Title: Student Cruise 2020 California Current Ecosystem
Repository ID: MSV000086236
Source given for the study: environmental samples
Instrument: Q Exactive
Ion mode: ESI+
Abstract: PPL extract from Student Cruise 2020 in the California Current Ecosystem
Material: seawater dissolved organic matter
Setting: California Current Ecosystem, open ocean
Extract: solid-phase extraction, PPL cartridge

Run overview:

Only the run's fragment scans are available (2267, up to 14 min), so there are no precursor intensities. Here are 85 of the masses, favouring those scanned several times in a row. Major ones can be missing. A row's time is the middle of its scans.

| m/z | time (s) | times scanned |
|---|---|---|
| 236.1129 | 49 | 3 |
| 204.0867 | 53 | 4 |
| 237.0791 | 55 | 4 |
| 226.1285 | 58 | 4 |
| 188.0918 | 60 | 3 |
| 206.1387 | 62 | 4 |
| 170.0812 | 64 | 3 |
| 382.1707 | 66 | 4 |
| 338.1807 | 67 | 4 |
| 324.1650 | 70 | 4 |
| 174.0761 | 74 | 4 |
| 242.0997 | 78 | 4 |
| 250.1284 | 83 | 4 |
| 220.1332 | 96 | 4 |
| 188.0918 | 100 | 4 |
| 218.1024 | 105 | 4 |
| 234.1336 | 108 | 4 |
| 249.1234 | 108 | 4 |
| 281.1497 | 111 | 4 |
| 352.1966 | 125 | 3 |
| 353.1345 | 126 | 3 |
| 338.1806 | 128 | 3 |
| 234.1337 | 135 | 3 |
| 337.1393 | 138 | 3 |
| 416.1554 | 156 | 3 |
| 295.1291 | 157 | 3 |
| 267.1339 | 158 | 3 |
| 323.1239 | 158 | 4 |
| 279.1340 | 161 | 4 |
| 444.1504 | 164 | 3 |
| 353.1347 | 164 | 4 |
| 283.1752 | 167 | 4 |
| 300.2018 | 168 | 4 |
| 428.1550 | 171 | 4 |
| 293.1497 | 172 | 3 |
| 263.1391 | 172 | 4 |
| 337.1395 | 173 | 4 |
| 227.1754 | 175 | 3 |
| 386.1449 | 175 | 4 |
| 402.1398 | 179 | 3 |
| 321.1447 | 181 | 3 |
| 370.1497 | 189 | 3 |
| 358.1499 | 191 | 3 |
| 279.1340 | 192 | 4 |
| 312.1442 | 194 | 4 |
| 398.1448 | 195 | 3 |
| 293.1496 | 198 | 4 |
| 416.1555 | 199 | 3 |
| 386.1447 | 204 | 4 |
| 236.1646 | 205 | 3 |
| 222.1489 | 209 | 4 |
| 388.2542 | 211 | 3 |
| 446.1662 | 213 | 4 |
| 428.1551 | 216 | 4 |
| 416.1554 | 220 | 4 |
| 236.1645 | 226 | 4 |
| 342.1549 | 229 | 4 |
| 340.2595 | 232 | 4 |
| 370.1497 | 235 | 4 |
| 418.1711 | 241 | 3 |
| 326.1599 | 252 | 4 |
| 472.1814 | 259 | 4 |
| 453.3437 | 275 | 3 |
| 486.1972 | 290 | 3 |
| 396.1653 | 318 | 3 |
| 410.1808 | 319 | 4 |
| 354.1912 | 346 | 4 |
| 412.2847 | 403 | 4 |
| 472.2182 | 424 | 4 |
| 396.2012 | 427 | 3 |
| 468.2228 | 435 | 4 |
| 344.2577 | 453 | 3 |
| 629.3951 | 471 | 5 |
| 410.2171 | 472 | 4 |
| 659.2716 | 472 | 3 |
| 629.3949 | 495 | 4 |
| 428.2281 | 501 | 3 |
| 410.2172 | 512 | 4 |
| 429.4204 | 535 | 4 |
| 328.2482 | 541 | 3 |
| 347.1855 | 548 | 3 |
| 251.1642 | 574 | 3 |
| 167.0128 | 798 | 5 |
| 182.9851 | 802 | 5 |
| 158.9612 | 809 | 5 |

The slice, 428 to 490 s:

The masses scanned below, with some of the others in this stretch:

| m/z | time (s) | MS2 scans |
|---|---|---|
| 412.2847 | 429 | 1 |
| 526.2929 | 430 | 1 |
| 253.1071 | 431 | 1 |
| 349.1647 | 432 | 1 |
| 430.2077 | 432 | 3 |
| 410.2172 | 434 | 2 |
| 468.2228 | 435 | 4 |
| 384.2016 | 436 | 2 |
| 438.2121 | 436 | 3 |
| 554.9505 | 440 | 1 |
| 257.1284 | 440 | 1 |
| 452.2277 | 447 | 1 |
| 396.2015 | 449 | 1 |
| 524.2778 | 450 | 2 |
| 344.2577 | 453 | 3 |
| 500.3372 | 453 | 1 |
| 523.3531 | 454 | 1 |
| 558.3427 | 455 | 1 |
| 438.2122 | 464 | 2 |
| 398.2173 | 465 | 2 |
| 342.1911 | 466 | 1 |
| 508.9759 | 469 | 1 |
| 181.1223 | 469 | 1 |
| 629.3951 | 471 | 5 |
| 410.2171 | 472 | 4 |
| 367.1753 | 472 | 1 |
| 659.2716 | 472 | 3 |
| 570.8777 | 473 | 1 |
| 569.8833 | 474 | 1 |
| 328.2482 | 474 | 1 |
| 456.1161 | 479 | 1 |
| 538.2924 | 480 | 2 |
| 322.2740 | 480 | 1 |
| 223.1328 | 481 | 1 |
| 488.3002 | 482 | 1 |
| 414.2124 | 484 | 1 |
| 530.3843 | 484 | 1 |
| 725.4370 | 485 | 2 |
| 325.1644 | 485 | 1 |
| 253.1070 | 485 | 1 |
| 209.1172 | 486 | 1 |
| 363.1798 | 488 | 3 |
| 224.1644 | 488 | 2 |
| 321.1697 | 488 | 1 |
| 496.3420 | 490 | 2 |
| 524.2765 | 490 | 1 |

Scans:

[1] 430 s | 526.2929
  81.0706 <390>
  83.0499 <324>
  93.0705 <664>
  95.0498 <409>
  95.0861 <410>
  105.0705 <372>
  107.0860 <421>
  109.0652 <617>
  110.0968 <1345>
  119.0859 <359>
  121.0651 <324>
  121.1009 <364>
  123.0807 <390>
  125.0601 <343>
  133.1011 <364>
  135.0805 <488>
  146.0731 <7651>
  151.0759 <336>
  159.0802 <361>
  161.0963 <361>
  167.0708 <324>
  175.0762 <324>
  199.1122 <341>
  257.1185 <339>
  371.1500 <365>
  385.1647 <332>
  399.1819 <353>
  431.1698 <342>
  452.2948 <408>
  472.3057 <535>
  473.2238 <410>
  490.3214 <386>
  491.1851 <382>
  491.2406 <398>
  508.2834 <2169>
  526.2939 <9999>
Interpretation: Formula candidates: C27H45NO7P+, score 0.89. If right, neutral C27H44NO7P, [M+H]+. Assuming C27H45NO7P+: assigned product ions: 508.2834 C27H43NO6P+, 452.2948 C25H43NO4P+, 257.1185 C16H17O3+, 199.1122 C14H15O+, 175.0762 C11H11O2+, 167.0708 C9H11O3+, 161.0963 C11H13O+, 159.0802 C11H11O+, 151.0759 C9H11O2+, 135.0805 C9H11O+, 133.1011 C10H13+, 125.0601 C7H9O2+, 123.0807 C8H11O+, 121.1009 C9H13+, 121.0651 C8H9O+, 119.0859 C9H11+, 110.0968 C7H12N+, 109.0652 C7H9O+, 107.0860 C8H11+, 105.0705 C8H9+, 95.0861 C7H11+, 95.0498 C6H7O+, 93.0705 C7H9+, 83.0499 C5H7O+, 81.0706 C6H9+. Mass differences fit H2O to 508.2834.

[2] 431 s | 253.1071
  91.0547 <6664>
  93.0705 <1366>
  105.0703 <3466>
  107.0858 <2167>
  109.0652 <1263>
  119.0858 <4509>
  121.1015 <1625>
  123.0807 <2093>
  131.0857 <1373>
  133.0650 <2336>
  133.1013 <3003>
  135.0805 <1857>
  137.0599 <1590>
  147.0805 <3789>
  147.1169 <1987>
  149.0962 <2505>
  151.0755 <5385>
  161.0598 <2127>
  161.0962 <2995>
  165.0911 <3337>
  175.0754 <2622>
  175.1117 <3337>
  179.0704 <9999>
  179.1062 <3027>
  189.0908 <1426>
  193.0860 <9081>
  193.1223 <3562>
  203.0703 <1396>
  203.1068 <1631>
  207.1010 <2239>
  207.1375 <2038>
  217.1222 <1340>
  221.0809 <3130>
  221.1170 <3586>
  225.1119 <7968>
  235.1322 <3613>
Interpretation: Composition C13H17O5+; not identified further.
Peaks: 91.0547: C7H7+ | 93.0705: C7H9+ | 105.0703: C8H9+ | 107.0858: C8H11+ | 109.0652: C7H9O+ | 119.0858: C9H11+ | 121.1015: C9H13+ | 123.0807: C8H11O+ | 131.0857: C10H11+ | 133.0650: C9H9O+ | 133.1013: C10H13+ | 135.0805: C9H11O+ | 137.0599: C8H9O2+ | 147.0805: C10H11O+ | 147.1169: C11H15+ | 149.0962: C10H13O+ | 151.0755: C9H11O2+ | 161.0598: C10H9O2+ | 161.0962: C11H13O+ | 165.0911: C10H13O2+ | 175.0754: C11H11O2+ | 175.1117: C12H15O+ | 179.0704: C10H11O3+ | 189.0908: C12H13O2+ | 193.0860: C11H13O3+ | 203.0703: C12H11O3+ | 221.0809: C12H13O4+

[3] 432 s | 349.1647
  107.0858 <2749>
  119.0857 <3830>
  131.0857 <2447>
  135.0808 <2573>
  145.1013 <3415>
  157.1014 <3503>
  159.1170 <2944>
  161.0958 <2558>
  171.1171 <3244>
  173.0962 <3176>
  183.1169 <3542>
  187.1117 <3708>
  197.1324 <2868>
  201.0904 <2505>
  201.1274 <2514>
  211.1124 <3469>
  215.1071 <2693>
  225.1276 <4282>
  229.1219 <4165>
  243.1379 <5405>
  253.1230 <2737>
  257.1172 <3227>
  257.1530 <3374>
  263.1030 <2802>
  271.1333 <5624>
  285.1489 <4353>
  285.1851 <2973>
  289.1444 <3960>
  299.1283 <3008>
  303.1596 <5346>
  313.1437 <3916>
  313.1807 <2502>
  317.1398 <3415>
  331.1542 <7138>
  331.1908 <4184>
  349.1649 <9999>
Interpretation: Composition C19H25O6+; not identified further.
Peaks: 107.0858: C8H11+ | 119.0857: C9H11+ | 131.0857: C10H11+ | 135.0808: C9H11O+ | 145.1013: C11H13+ | 157.1014: C12H13+ | 159.1170: C12H15+ | 161.0958: C11H13O+ | 171.1171: C13H15+ | 173.0962: C12H13O+ | 183.1169: C14H15+ | 187.1117: C13H15O+ | 197.1324: C15H17+ | 201.1274: C14H17O+ | 211.1124: C15H15O+ | 215.1071: C14H15O2+ | 225.1276: C16H17O+ | 243.1379: C16H19O2+ | 253.1230: C17H17O2+ | 271.1333: C17H19O3+ | 285.1489: C18H21O3+ | 289.1444: C17H21O4+ | 299.1283: C18H19O4+ | 303.1596: C18H23O4+ | 313.1437: C19H21O4+ | 317.1398: C18H21O5+ | 331.1542: C19H23O5+ | 349.1649: C19H25O6+ precursor

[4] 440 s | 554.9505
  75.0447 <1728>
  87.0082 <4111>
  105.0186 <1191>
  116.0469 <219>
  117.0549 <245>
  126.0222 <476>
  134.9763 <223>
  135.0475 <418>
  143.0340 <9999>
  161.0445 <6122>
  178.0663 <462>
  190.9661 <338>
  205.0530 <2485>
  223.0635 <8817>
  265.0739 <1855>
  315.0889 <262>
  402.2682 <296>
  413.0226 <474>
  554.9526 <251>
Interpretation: By mass alone: 105.0186 C3H5O4+, 87.0082 C3H3O3+, 75.0447 C3H7O2+.

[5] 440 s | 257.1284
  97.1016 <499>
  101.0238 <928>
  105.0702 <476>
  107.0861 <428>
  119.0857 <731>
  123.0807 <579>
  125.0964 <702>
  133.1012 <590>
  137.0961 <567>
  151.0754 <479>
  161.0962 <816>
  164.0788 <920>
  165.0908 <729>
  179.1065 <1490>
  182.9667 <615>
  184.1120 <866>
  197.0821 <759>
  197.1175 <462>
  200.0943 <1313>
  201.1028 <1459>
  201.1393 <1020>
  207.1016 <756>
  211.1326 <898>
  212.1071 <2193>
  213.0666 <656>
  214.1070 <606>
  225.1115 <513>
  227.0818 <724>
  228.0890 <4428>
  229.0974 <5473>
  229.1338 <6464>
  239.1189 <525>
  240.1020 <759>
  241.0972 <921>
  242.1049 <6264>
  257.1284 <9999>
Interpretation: Composition C15H17N2O2+; not identified further.
Peaks: 97.1016: C7H13+ | 105.0702: C8H9+ | 107.0861: C8H11+ | 119.0857: C9H11+ | 123.0807: C8H11O+ | 125.0964: C8H13O+ | 133.1012: C10H13+ | 137.0961: C9H13O+ | 151.0754: C9H11O2+ | 161.0962: C11H13O+ | 165.0908: C10H13O2+ | 179.1065: C11H15O2+ | 184.1120: C13H14N+ | 200.0943: C12H12N2O+• | 201.1028: C12H13N2O+ | 201.1393: C13H17N2+ | 212.1071: C14H14NO+ | 213.0666: C12H9N2O2+ | 227.0818: C13H11N2O2+ | 229.0974: C13H13N2O2+ | 229.1338: C14H17N2O+ | 239.1189: C15H15N2O+ | 240.1020: C15H14NO2+ | 241.0972: C14H13N2O2+ | 242.1049: C14H14N2O2+• | 257.1284: C15H17N2O2+ precursor

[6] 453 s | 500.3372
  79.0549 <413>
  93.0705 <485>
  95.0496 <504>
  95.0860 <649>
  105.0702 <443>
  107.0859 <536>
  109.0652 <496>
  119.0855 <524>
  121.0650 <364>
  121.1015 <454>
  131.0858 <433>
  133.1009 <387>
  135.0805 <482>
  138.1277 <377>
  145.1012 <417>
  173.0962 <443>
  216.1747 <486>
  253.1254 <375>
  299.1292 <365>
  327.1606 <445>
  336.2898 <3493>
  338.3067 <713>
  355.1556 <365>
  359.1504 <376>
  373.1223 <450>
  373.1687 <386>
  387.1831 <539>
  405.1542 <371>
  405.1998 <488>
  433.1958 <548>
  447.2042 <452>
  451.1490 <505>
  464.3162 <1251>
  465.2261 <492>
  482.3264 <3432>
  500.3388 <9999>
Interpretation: Likely formula C30H45NO5 ([M+H]+, ion C30H46NO5+).

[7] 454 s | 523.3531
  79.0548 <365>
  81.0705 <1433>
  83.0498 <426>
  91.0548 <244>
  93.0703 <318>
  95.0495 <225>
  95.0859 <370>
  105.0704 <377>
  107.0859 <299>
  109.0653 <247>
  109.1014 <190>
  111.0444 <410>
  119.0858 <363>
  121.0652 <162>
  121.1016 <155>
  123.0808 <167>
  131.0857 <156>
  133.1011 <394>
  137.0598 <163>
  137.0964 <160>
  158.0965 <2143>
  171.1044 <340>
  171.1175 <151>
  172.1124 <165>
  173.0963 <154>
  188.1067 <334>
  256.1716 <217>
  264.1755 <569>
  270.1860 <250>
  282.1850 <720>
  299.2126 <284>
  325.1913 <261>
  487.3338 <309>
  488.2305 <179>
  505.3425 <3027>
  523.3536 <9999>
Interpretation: Composition C32H47N2O4+; not identified further.
Peaks: 79.0548: C6H7+ | 81.0705: C6H9+ | 83.0498: C5H7O+ | 91.0548: C7H7+ | 93.0703: C7H9+ | 95.0495: C6H7O+ | 95.0859: C7H11+ | 105.0704: C8H9+ | 107.0859: C8H11+ | 109.0653: C7H9O+ | 109.1014: C8H13+ | 111.0444: C6H7O2+ | 119.0858: C9H11+ | 121.0652: C8H9O+ | 121.1016: C9H13+ | 123.0808: C8H11O+ | 131.0857: C10H11+ | 133.1011: C10H13+ | 137.0598: C8H9O2+ | 137.0964: C9H13O+ | 158.0965: C11H12N+ | 171.1044: C12H13N+• | 171.1175: C13H15+ | 172.1124: C12H14N+ | 173.0963: C12H13O+ | 188.1067: C12H14NO+ | 264.1755: C19H22N+ | 270.1860: C18H24NO+ | 299.2126: C19H27N2O+ | 325.1913: C20H25N2O2+ | 487.3338: C32H43N2O2+ | 523.3536: C32H47N2O4+ precursor

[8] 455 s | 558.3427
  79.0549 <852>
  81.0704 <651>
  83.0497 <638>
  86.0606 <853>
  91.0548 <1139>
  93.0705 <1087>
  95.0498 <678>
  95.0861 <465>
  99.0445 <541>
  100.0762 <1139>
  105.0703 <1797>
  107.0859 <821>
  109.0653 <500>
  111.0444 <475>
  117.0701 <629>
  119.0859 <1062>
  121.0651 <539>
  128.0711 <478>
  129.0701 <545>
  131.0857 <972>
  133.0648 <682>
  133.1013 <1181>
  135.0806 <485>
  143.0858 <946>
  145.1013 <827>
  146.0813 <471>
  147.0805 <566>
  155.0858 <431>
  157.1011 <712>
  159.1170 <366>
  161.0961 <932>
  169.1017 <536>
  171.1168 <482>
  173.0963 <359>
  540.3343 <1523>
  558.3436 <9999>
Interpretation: Composition C32H48NO7+; not identified further.
Peaks: 79.0549: C6H7+ | 81.0704: C6H9+ | 83.0497: C5H7O+ | 86.0606: C4H8NO+ | 91.0548: C7H7+ | 93.0705: C7H9+ | 95.0498: C6H7O+ | 95.0861: C7H11+ | 99.0445: C5H7O2+ | 100.0762: C5H10NO+ | 105.0703: C8H9+ | 107.0859: C8H11+ | 109.0653: C7H9O+ | 111.0444: C6H7O2+ | 117.0701: C9H9+ | 119.0859: C9H11+ | 121.0651: C8H9O+ | 128.0711: C6H10NO2+ | 129.0701: C10H9+ | 131.0857: C10H11+ | 133.0648: C9H9O+ | 133.1013: C10H13+ | 135.0806: C9H11O+ | 143.0858: C11H11+ | 145.1013: C11H13+ | 146.0813: C6H12NO3+ | 147.0805: C10H11O+ | 155.0858: C12H11+ | 157.1011: C12H13+ | 159.1170: C12H15+ | 161.0961: C11H13O+ | 169.1017: C13H13+ | 171.1168: C13H15+ | 173.0963: C12H13O+ | 540.3343: C32H46NO6+ | 558.3436: C32H48NO7+ precursor

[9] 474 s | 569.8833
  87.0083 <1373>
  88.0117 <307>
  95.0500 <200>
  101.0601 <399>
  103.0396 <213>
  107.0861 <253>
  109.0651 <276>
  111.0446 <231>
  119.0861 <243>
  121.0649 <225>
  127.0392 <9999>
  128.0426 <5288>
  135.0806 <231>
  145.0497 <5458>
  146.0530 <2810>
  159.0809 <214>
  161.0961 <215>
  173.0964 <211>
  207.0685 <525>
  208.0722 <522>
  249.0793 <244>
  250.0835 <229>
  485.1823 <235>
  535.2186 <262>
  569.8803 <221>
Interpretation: By mass alone: 127.0392 C6H7O3+, 87.0083 C3H3O3+.

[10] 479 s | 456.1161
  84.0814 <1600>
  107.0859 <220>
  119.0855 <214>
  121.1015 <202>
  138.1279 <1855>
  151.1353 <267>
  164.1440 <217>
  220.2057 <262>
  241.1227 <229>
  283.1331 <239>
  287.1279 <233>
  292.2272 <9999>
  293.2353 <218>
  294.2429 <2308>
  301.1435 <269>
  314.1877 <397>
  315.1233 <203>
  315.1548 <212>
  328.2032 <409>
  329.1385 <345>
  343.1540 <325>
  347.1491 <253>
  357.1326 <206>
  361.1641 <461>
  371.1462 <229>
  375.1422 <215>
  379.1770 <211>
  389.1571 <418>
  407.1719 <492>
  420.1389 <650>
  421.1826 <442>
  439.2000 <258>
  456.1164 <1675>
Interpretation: By mass alone: 138.1279 C9H16N+, 84.0814 C5H10N+. Often a marker: 84.0814 (lysine or pipecolate immonium); isomers are possible.

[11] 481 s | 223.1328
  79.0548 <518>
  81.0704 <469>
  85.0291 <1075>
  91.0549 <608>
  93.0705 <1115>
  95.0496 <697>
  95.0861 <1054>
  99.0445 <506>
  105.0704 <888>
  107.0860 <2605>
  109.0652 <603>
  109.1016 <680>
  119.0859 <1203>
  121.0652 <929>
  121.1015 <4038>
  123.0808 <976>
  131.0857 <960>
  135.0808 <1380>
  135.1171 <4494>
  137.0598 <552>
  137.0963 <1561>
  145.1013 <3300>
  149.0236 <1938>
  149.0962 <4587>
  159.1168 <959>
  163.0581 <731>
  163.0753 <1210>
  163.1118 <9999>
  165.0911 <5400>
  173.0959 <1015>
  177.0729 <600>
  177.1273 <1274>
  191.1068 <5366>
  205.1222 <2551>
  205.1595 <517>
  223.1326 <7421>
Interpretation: Composition C13H19O3+; not identified further.
Peaks: 79.0548: C6H7+ | 81.0704: C6H9+ | 85.0291: C4H5O2+ | 91.0549: C7H7+ | 93.0705: C7H9+ | 95.0496: C6H7O+ | 95.0861: C7H11+ | 99.0445: C5H7O2+ | 105.0704: C8H9+ | 107.0860: C8H11+ | 109.0652: C7H9O+ | 109.1016: C8H13+ | 119.0859: C9H11+ | 121.0652: C8H9O+ | 121.1015: C9H13+ | 123.0808: C8H11O+ | 131.0857: C10H11+ | 135.0808: C9H11O+ | 135.1171: C10H15+ | 137.0598: C8H9O2+ | 137.0963: C9H13O+ | 145.1013: C11H13+ | 149.0962: C10H13O+ | 159.1168: C12H15+ | 163.0753: C10H11O2+ | 163.1118: C11H15O+ | 165.0911: C10H13O2+ | 173.0959: C12H13O+ | 177.1273: C12H17O+ | 191.1068: C12H15O2+ | 205.1222: C13H17O2+ | 223.1326: C13H19O3+ precursor

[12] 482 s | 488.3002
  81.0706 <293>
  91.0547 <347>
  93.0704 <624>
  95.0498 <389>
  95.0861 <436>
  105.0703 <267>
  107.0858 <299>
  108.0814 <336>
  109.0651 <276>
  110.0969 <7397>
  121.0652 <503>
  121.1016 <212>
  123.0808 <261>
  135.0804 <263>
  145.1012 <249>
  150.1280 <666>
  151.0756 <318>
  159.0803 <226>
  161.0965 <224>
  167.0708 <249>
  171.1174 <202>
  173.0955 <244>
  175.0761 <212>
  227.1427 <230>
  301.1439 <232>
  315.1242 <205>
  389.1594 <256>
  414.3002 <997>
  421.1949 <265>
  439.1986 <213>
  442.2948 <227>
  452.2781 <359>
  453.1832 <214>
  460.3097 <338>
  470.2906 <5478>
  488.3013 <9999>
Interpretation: Composition C28H42NO6+; not identified further.
Peaks: 91.0547: C7H7+ | 93.0704: C7H9+ | 95.0498: C6H7O+ | 95.0861: C7H11+ | 107.0858: C8H11+ | 108.0814: C7H10N+ | 110.0969: C7H12N+ | 121.0652: C8H9O+ | 150.1280: C10H16N+ | 151.0756: C9H11O2+ | 470.2906: C28H40NO5+ | 488.3013: C28H42NO6+ precursor

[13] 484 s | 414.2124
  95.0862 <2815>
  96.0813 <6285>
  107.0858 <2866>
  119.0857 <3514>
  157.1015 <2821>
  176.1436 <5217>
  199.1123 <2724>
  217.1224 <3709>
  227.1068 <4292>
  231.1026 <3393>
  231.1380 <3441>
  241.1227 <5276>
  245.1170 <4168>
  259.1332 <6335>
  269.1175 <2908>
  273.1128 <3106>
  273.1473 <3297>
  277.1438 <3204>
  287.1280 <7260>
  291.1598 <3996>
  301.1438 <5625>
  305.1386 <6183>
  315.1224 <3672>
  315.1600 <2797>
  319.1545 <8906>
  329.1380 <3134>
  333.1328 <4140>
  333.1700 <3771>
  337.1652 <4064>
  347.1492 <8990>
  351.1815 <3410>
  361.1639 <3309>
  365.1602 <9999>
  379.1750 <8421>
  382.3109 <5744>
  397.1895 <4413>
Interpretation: Composition C20H32NO8+; not identified further.
Peaks: 95.0862: C7H11+ | 107.0858: C8H11+ | 119.0857: C9H11+ | 157.1015: C12H13+ | 176.1436: C12H18N+ | 199.1123: C14H15O+ | 217.1224: C14H17O2+ | 227.1068: C15H15O2+ | 231.1380: C15H19O2+ | 269.1175: C17H17O3+ | 277.1438: C16H21O4+ | 287.1280: C17H19O4+ | 291.1598: C17H23O4+ | 301.1438: C18H21O4+ | 305.1386: C17H21O5+ | 315.1600: C19H23O4+ | 319.1545: C18H23O5+ | 333.1700: C19H25O5+ | 337.1652: C18H25O6+ | 347.1492: C19H23O6+ | 351.1815: C19H27O6+ | 365.1602: C19H25O7+

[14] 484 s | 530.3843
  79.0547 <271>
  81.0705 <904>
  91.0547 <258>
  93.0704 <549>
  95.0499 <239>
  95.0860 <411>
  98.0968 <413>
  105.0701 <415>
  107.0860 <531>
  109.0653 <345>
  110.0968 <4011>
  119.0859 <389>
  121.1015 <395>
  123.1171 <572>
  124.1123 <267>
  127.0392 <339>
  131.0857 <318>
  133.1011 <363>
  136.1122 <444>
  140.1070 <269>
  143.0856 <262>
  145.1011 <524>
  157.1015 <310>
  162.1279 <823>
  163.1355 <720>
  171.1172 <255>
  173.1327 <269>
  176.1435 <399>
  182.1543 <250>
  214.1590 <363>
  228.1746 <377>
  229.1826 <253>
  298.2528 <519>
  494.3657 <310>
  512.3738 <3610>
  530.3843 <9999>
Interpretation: Composition C32H52NO5+; not identified further.
Peaks: 79.0547: C6H7+ | 81.0705: C6H9+ | 91.0547: C7H7+ | 93.0704: C7H9+ | 95.0499: C6H7O+ | 95.0860: C7H11+ | 98.0968: C6H12N+ | 105.0701: C8H9+ | 107.0860: C8H11+ | 109.0653: C7H9O+ | 110.0968: C7H12N+ | 119.0859: C9H11+ | 121.1015: C9H13+ | 123.1171: C9H15+ | 124.1123: C8H14N+ | 127.0392: C6H7O3+ | 131.0857: C10H11+ | 133.1011: C10H13+ | 136.1122: C9H14N+ | 140.1070: C8H14NO+ | 143.0856: C11H11+ | 145.1011: C11H13+ | 157.1015: C12H13+ | 162.1279: C11H16N+ | 163.1355: C11H17N+• | 171.1172: C13H15+ | 173.1327: C13H17+ | 176.1435: C12H18N+ | 182.1543: C11H20NO+ | 214.1590: C15H20N+ | 228.1746: C16H22N+ | 494.3657: C32H48NO3+ | 512.3738: C32H50NO4+ | 530.3843: C32H52NO5+ precursor

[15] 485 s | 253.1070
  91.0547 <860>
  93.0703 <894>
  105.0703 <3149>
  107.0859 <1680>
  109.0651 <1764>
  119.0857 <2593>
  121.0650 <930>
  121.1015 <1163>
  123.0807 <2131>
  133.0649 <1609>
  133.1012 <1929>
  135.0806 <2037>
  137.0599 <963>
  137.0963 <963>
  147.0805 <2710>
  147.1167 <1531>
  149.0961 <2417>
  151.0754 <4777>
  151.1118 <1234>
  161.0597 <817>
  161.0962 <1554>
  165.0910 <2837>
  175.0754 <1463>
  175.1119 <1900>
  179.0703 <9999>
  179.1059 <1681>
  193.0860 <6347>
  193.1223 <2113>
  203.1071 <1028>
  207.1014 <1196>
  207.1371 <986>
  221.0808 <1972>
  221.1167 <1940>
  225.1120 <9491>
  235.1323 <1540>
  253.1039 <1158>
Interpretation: Composition C13H17O5+; not identified further.
Peaks: 91.0547: C7H7+ | 93.0703: C7H9+ | 105.0703: C8H9+ | 107.0859: C8H11+ | 109.0651: C7H9O+ | 119.0857: C9H11+ | 121.0650: C8H9O+ | 121.1015: C9H13+ | 123.0807: C8H11O+ | 133.0649: C9H9O+ | 133.1012: C10H13+ | 135.0806: C9H11O+ | 137.0599: C8H9O2+ | 137.0963: C9H13O+ | 147.0805: C10H11O+ | 147.1167: C11H15+ | 149.0961: C10H13O+ | 151.0754: C9H11O2+ | 151.1118: C10H15O+ | 161.0597: C10H9O2+ | 161.0962: C11H13O+ | 165.0910: C10H13O2+ | 175.0754: C11H11O2+ | 175.1119: C12H15O+ | 179.0703: C10H11O3+ | 193.0860: C11H13O3+ | 207.1014: C12H15O3+ | 221.0808: C12H13O4+ | 225.1120: C12H17O4+

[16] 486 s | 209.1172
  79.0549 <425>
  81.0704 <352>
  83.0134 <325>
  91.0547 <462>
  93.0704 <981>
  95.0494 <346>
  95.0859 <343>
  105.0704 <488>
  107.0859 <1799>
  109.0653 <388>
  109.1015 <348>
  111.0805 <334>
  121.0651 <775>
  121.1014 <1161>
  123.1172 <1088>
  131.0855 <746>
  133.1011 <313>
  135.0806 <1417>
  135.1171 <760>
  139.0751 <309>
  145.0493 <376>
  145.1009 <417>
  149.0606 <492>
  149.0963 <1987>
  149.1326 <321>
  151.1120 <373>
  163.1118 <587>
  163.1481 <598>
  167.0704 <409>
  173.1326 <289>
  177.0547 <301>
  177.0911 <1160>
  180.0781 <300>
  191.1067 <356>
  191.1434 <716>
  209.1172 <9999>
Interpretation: Composition C12H17O3+; not identified further.
Peaks: 79.0549: C6H7+ | 81.0704: C6H9+ | 83.0134: C4H3O2+ | 91.0547: C7H7+ | 93.0704: C7H9+ | 95.0494: C6H7O+ | 95.0859: C7H11+ | 105.0704: C8H9+ | 107.0859: C8H11+ | 109.0653: C7H9O+ | 109.1015: C8H13+ | 111.0805: C7H11O+ | 121.0651: C8H9O+ | 121.1014: C9H13+ | 123.1172: C9H15+ | 131.0855: C10H11+ | 133.1011: C10H13+ | 135.0806: C9H11O+ | 135.1171: C10H15+ | 139.0751: C8H11O2+ | 145.1009: C11H13+ | 149.0606: C9H9O2+ | 149.0963: C10H13O+ | 151.1120: C10H15O+ | 163.1118: C11H15O+ | 167.0704: C9H11O3+ | 177.0911: C11H13O2+ | 180.0781: C10H12O3+• | 191.1067: C12H15O2+ | 209.1172: C12H17O3+ precursor

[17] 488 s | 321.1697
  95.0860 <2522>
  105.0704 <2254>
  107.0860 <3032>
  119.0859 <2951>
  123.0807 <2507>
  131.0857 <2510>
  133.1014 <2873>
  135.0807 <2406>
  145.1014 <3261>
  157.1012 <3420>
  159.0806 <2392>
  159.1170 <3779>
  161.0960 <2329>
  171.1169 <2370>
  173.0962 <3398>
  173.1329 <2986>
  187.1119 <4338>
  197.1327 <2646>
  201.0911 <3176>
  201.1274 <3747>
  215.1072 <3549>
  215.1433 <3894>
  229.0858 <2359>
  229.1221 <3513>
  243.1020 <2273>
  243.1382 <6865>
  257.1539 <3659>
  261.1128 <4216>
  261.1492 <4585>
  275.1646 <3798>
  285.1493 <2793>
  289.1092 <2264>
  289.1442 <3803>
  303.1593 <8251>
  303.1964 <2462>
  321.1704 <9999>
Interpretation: Likely formula C18H24O5 ([M+H]+, ion C18H25O5+).
Peaks: 95.0860: C7H11+ | 105.0704: C8H9+ | 107.0860: C8H11+ | 119.0859: C9H11+ | 123.0807: C8H11O+ | 131.0857: C10H11+ | 133.1014: C10H13+ | 135.0807: C9H11O+ | 145.1014: C11H13+ | 157.1012: C12H13+ | 159.0806: C11H11O+ | 159.1170: C12H15+ | 161.0960: C11H13O+ | 171.1169: C13H15+ | 173.0962: C12H13O+ | 173.1329: C13H17+ | 187.1119: C13H15O+ | 197.1327: C15H17+ | 201.0911: C13H13O2+ | 201.1274: C14H17O+ | 215.1072: C14H15O2+ | 215.1433: C15H19O+ | 243.1020: C15H15O3+ | 243.1382: C16H19O2+ | 257.1539: C17H21O2+ | 261.1128: C15H17O4+ | 261.1492: C16H21O3+ | 275.1646: C17H23O3+ | 285.1493: C18H21O3+ | 289.1442: C17H21O4+ | 303.1593: C18H23O4+ | 321.1704: C18H25O5+ precursor

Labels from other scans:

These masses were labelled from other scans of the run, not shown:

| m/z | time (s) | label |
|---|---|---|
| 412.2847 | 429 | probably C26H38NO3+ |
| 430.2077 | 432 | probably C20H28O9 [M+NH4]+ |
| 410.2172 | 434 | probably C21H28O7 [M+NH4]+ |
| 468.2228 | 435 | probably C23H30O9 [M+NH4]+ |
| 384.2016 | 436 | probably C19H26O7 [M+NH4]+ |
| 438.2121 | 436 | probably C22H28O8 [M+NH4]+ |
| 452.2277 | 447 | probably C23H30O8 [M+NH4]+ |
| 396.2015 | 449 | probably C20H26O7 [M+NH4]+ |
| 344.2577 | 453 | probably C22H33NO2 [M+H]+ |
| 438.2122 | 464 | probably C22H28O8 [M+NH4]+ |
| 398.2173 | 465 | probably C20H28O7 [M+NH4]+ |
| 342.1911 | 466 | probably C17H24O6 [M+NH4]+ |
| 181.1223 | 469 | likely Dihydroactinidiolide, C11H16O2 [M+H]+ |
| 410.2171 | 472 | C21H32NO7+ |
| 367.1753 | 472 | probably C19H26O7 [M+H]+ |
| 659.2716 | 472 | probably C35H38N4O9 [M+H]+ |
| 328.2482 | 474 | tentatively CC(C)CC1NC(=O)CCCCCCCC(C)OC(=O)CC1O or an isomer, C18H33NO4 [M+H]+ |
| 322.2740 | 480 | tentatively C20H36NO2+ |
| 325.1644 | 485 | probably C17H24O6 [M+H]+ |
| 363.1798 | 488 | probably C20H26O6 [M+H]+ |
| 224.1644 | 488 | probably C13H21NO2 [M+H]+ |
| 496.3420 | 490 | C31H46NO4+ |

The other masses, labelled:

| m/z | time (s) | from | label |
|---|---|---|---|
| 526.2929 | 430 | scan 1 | unassigned |
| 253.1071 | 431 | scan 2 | C13H17O5+ |
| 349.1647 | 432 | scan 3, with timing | probably [M+H-H2O]+ of the molecule that gives 384.2016 (C19H26O7) |
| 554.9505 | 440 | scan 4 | unassigned |
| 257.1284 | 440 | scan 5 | C15H17N2O2+ |
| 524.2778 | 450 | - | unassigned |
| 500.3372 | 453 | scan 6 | probably C30H45NO5 [M+H]+ |
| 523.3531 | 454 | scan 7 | C32H47N2O4+ |
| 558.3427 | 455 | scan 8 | C32H48NO7+ |
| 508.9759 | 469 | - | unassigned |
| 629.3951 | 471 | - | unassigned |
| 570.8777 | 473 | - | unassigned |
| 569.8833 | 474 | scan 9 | unassigned |
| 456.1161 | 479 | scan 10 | unassigned |
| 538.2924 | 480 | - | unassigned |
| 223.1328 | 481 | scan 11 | C13H19O3+ |
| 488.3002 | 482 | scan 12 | C28H42NO6+ |
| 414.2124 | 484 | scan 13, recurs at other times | C20H32NO8+ (perhaps background, or a peak's tail) |
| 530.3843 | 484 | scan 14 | C32H52NO5+ |
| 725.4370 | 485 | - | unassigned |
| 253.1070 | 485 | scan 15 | C13H17O5+ |
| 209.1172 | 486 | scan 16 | C12H17O3+ |
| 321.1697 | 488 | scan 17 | probably C18H24O5 [M+H]+ |
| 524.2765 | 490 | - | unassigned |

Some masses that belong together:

- At 436 s, 2 masses probably come from one molecule, C19H26O7: 384.2016 [M+NH4]+ and 349.1647 [M+H-H2O]+.